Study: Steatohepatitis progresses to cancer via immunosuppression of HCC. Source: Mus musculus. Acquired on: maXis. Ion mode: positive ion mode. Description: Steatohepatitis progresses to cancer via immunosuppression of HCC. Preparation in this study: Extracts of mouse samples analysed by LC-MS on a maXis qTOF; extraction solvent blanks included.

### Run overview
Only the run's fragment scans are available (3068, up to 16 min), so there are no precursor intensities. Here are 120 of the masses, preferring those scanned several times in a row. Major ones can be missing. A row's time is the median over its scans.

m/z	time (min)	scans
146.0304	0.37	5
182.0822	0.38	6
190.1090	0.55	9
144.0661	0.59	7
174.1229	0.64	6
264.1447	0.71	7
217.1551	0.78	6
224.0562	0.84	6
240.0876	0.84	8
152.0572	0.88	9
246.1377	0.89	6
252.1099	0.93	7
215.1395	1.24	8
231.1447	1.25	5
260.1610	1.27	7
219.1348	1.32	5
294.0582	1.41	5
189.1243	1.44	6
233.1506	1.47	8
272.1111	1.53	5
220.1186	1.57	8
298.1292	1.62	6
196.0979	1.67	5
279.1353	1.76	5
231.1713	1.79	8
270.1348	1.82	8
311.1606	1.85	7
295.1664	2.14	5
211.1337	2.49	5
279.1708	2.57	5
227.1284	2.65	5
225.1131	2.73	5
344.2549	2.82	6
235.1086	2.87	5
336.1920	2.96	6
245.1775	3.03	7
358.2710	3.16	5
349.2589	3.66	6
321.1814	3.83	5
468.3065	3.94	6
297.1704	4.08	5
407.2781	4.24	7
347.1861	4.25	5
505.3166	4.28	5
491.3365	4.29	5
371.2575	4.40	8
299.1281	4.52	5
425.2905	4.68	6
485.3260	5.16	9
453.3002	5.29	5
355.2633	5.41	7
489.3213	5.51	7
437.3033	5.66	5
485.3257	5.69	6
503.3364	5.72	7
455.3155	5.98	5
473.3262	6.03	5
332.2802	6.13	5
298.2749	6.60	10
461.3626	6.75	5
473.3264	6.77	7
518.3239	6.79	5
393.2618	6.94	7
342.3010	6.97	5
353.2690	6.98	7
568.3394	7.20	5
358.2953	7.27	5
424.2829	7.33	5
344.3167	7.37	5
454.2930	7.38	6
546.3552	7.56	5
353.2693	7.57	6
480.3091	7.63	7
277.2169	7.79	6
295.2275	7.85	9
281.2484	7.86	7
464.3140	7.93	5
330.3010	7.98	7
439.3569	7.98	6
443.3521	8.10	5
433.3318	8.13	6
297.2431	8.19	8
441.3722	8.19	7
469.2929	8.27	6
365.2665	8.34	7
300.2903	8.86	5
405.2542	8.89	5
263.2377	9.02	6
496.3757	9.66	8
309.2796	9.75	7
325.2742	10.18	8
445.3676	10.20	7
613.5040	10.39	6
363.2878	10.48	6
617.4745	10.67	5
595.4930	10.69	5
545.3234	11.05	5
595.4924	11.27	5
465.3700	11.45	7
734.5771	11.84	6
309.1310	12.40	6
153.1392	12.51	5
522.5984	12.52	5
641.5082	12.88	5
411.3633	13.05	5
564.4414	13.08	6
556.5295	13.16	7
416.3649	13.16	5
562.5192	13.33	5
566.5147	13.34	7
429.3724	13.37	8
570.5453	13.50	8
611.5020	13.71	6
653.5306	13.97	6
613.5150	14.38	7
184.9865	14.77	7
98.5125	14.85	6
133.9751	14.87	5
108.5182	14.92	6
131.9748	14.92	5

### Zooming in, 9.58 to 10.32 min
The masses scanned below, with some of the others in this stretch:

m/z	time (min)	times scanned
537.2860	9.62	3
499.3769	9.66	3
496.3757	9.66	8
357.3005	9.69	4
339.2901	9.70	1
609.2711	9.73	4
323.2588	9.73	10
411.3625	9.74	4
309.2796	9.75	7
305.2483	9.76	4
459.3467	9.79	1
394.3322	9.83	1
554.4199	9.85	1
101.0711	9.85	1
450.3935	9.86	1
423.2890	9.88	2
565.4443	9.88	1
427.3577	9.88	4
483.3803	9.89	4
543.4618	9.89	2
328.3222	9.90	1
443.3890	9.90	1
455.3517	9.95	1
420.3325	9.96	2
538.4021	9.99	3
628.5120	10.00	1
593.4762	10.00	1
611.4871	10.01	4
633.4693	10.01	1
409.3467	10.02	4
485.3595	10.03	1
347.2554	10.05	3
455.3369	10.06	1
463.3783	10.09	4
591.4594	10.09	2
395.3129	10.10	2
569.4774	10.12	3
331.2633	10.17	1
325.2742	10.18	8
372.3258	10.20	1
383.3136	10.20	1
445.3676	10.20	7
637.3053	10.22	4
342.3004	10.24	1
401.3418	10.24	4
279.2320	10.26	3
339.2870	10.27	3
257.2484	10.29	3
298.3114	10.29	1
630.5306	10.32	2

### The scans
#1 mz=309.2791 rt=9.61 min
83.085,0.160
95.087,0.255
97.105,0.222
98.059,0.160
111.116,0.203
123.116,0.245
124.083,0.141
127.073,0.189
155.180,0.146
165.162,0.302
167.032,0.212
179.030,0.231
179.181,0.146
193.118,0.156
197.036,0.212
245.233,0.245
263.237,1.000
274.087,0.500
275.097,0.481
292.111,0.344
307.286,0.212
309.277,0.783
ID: Ion formula probably C20H37O2+. Some main peaks are unassigned, so the spectrum may be mixed.

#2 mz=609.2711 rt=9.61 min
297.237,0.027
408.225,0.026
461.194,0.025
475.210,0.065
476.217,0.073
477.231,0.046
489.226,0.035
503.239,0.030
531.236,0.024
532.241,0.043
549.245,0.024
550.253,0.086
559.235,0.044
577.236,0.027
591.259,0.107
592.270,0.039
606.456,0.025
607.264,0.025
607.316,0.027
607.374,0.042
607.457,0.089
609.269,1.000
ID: Ion formula probably C35H37N4O6+. Likely class: Tetrapyrroles and derivatives.
Fragment ions:
  461.194 C28H29O6+ (C7H8N4 lost)
  475.210 C29H31O6+ (C6H6N4 lost)
  477.231 C30H29N4O2+ (C5H8O4 lost)
  559.235 C34H31N4O4+
  591.259 C35H35N4O5+ (H2O lost)
  609.269 C35H37N4O6+ (precursor)

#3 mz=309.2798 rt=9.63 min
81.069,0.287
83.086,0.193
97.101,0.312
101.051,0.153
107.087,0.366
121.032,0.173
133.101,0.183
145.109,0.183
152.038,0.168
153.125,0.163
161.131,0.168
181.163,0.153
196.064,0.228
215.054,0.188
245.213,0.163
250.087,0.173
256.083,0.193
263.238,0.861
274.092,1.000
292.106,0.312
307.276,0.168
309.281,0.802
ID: Ion formula probably C20H37O2+. Some main peaks are unassigned, so the spectrum may be mixed.

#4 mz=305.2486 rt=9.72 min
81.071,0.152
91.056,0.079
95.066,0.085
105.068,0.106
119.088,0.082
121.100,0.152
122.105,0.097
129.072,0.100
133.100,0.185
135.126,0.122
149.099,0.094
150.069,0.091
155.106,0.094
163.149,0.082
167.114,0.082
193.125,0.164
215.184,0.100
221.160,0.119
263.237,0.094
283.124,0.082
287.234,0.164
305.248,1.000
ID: The ion is C20H33O2+.

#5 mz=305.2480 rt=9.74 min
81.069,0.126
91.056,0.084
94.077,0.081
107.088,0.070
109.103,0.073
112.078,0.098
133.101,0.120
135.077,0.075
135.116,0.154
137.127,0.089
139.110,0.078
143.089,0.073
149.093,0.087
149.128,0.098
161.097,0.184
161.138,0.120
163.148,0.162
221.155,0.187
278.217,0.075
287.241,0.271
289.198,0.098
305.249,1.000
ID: The ion is C20H33O2+.

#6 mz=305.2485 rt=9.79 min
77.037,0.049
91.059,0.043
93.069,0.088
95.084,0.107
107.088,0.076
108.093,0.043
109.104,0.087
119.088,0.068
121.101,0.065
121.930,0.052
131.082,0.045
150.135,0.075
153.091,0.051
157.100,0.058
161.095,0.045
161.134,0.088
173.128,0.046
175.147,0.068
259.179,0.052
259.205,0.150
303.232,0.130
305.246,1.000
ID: The ion is C20H33O2+.

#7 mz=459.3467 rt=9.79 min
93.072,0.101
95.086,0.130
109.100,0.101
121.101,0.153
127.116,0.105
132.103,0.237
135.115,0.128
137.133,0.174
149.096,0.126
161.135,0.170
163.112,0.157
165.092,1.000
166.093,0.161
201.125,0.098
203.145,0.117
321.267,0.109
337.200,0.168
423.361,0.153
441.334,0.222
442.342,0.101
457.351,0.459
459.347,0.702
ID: The ion is C29H47O4+.
Fragment ions:
  95.086 C7H11+
  121.101 C9H13+
  137.133 C10H17+
  149.096 C10H13O+
  163.112 C11H15O+
  165.092 C10H13O2+
  203.145 C14H19O+
  441.334 C29H45O3+ (H2O lost)
  459.347 C29H47O4+ (precursor)

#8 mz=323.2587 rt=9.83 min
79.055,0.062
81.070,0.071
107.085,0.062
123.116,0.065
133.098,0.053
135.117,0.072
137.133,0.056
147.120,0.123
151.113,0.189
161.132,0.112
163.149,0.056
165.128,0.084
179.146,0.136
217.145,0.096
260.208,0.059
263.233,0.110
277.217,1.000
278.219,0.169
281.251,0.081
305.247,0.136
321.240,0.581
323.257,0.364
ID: A weak lead: FA 20:3;O, C20H34O3, [M+H]+.
Fragment ions:
  79.055 C6H7+
  81.070 C6H9+
  107.085 C8H11+
  123.116 C9H15+
  135.117 C10H15+ (C10H20O3 lost)
  137.133 C10H17+ (C10H18O3 lost)
  151.113 C10H15O+ (C10H20O2 lost)
  161.132 C12H17+ (C8H18O3 lost)
  163.149 C12H19+ (C8H16O3 lost)
  165.128 C11H17O+ (C9H18O2 lost)
  277.217 C18H29O2+ (C2H6O lost)
  305.247 C20H33O2+ (H2O lost)
  323.257 C20H35O3+ (precursor)

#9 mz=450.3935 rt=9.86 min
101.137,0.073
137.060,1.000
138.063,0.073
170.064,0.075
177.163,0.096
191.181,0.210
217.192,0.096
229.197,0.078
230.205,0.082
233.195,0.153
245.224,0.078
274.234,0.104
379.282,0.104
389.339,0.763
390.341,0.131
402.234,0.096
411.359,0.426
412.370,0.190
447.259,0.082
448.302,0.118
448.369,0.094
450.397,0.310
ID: Ion formula probably C28H52NO3+.

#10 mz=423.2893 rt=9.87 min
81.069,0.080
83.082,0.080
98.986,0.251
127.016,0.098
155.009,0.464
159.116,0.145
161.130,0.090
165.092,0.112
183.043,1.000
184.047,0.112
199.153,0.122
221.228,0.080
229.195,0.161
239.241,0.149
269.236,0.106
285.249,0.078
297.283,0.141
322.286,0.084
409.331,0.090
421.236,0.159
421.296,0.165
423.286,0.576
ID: Ion formula probably C21H44O6P+. This scan alone may not settle the call.

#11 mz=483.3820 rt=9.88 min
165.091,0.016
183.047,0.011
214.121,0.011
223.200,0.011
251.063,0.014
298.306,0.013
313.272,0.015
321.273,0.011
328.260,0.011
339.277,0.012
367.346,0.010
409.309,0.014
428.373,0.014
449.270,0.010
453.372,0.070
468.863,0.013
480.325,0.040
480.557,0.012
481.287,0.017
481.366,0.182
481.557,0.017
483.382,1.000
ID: Ion formula probably C30H52NaO3+. This scan alone may not settle the call.

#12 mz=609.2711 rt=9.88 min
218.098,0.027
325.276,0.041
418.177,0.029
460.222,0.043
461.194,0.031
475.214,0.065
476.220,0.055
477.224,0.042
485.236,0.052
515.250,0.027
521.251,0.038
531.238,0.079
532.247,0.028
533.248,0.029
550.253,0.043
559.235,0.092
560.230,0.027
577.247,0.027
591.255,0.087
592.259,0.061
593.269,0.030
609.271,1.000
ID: Ion formula probably C35H37N4O6+. Likely class: Tetrapyrroles and derivatives.
Fragment ions:
  218.098 C16H12N+
  418.177 C24H24N3O4+ (C11H13NO2 lost)
  460.222 C27H30N3O4+ (C8H7NO2 lost)
  461.194 C28H29O6+ (C7H8N4 lost)
  531.238 C33H31N4O3+ (C2H6O3 lost)
  533.248 C34H33N2O4+ (CH4N2O2 lost)
  559.235 C34H31N4O4+
  577.247 C34H33N4O5+ (CH4O lost)
  609.271 C35H37N4O6+ (precursor)

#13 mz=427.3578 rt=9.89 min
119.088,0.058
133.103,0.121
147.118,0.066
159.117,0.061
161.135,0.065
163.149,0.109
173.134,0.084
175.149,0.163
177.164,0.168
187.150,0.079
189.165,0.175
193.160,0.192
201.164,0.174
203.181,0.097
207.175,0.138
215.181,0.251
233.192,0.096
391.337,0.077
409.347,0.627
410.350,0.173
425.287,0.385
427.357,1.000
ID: C29H47O2+; most likely C29H46O2 as [M+H]+. No structure assigned.
Fragment ions:
  133.103 C10H13+
  147.118 C11H15+
  159.117 C12H15+
  163.149 C12H19+
  173.134 C13H17+
  175.149 C13H19+
  177.164 C13H21+
  189.165 C14H21+
  193.160 C13H21O+
  201.164 C15H21+
  203.181 C15H23+
  207.175 C14H23O+
  215.181 C16H23+
  233.192 C16H25O+ (C13H22O lost)
  391.337 C29H43+ (2 H2O lost)
  409.347 C29H45O+ (H2O lost)
  427.357 C29H47O2+ (precursor)

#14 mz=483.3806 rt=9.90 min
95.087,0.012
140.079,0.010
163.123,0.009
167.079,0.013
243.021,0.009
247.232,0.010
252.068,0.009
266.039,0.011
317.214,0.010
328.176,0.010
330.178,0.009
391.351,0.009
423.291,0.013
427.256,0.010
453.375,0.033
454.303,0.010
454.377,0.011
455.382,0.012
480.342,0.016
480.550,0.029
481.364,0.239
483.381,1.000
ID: Ion formula probably C30H52NaO3+. This scan alone may not settle the call.

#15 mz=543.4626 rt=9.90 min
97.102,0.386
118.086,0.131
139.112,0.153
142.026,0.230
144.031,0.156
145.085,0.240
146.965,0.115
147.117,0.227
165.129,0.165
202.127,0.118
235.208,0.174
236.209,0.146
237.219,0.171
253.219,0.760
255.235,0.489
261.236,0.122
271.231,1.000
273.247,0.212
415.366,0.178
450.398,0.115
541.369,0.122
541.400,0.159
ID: Ion formula probably C32H63O6+. This scan alone may not settle the call. Some main peaks are unassigned, so the spectrum may be mixed.

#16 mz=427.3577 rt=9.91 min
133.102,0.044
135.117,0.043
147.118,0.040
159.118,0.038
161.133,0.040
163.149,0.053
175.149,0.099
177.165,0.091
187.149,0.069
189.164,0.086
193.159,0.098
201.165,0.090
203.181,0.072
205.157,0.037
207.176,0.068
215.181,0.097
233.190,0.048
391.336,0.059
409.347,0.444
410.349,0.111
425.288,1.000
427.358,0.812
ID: The ion is C29H47O2+.

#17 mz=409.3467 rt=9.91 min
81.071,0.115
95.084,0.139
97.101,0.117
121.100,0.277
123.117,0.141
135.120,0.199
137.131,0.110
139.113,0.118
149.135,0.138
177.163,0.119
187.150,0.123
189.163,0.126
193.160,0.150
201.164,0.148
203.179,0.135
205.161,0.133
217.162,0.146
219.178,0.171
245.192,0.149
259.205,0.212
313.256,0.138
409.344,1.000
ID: Ion formula probably C29H45O+.
Fragment ions:
  81.071 C6H9+
  97.101 C7H13+
  123.117 C9H15+
  139.113 C9H15O+
  189.163 C14H21+
  193.160 C13H21O+
  201.164 C15H21+
  203.179 C15H23+
  205.161 C14H21O+
  245.192 C17H25O+ (C12H20 lost)
  259.205 C18H27O+ (C11H18 lost)
  313.256 C22H33O+ (C7H12 lost)
  409.344 C29H45O+ (precursor)

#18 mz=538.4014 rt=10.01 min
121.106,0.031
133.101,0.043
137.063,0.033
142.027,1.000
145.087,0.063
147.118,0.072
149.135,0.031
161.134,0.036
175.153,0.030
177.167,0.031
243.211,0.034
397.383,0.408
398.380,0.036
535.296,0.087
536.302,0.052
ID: C31H57NO4P+; most likely C31H56NO4P as [M+H]+. No structure assigned. Likely class: Steroids and steroid derivatives.
Fragment ions:
  133.101 C10H13+
  142.027 C2H9NO4P+
  147.118 C11H15+
  397.383 C29H49+ (C2H8NO4P lost)

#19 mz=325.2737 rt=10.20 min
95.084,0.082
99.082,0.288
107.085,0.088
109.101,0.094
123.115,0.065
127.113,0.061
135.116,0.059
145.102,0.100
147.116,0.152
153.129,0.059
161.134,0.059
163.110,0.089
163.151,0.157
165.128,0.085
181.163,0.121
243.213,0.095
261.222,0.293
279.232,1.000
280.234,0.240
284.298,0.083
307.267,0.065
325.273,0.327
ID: The ion is C20H37O3+. Likely class: Fatty Acyls.
Fragment ions:
  95.084 C7H11+
  99.082 C6H11O+
  107.085 C8H11+
  109.101 C8H13+
  127.113 C8H15O+ (C12H22O2 lost)
  145.102 C11H13+
  147.116 C11H15+
  153.129 C10H17O+ (C10H20O2 lost)
  161.134 C12H17+
  165.128 C11H17O+ (C9H20O2 lost)
  243.213 C18H27+
  261.222 C18H29O+
  279.232 C18H31O2+ (C2H6O lost)
  325.273 C20H37O3+ (precursor)

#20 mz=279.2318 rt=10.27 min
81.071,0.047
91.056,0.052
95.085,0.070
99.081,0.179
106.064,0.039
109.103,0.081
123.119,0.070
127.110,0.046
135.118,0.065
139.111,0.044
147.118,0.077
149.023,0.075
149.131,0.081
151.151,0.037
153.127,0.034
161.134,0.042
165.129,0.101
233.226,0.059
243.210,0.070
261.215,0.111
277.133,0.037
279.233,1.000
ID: The ion is C18H31O2+.

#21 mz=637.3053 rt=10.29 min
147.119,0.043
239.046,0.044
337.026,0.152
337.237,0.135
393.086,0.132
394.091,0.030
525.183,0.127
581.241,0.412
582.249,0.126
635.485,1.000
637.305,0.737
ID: Ion formula probably C23H46N6NaO13+. This scan alone may not settle the call.

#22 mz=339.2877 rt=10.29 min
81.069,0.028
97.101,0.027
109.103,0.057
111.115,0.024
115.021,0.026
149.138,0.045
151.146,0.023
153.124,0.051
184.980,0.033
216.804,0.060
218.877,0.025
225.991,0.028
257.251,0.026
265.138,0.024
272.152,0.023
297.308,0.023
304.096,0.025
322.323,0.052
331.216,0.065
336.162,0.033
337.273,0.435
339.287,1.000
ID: Ion formula probably C21H39O3+. This scan alone may not settle the call.

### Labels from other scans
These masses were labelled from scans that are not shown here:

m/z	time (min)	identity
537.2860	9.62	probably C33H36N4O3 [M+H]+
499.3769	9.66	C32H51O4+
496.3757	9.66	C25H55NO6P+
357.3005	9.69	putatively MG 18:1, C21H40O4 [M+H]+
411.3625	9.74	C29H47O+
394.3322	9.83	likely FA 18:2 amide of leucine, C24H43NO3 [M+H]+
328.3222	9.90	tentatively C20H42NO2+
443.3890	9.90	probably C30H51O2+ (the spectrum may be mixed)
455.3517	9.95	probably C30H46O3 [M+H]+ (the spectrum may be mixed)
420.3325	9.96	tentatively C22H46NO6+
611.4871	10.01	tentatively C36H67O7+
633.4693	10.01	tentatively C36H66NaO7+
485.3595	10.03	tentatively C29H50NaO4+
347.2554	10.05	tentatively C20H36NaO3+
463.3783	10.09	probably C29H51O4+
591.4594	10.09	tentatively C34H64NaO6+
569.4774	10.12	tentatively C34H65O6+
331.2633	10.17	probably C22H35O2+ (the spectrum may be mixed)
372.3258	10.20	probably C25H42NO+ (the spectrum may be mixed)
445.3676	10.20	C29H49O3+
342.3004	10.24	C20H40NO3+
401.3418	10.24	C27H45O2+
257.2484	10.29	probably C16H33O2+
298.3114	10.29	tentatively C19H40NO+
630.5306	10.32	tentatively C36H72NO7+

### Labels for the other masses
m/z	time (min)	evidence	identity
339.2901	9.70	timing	probably [M+H-H2O]+ of the molecule that gives 357.3005 (putatively MG 18:1)
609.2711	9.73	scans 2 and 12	tentatively C35H37N4O6+
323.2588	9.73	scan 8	tentatively FA 20:3;O, C20H34O3 [M+H]+
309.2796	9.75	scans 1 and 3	tentatively C20H37O2+ (the spectrum may be mixed)
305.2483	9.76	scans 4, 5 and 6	probably C20H33O2+
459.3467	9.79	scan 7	C29H47O4+
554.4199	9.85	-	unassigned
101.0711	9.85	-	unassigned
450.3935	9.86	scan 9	tentatively C28H52NO3+
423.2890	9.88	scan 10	tentatively C21H44O6P+
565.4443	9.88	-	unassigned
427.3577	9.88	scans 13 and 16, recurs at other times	probably C29H46O2 [M+H]+ (perhaps background, or a peak's tail)
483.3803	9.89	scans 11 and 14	tentatively C30H52NaO3+
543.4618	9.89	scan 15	tentatively C32H63O6+ (the spectrum may be mixed)
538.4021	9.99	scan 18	probably C31H56NO4P [M+H]+
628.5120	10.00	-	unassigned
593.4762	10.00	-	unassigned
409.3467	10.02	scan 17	tentatively C29H45O+
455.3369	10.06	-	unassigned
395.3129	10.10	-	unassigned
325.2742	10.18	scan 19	C20H37O3+
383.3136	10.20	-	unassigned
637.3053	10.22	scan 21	tentatively C23H46N6NaO13+
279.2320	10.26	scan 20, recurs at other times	probably C18H31O2+ (perhaps background, or a peak's tail)
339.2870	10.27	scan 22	tentatively C21H39O3+

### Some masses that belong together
- At 9.69 min, 2 masses probably come from one molecule, putatively MG 18:1 (C21H40O4): 357.3005 [M+H]+ and 339.2901 [M+H-H2O]+.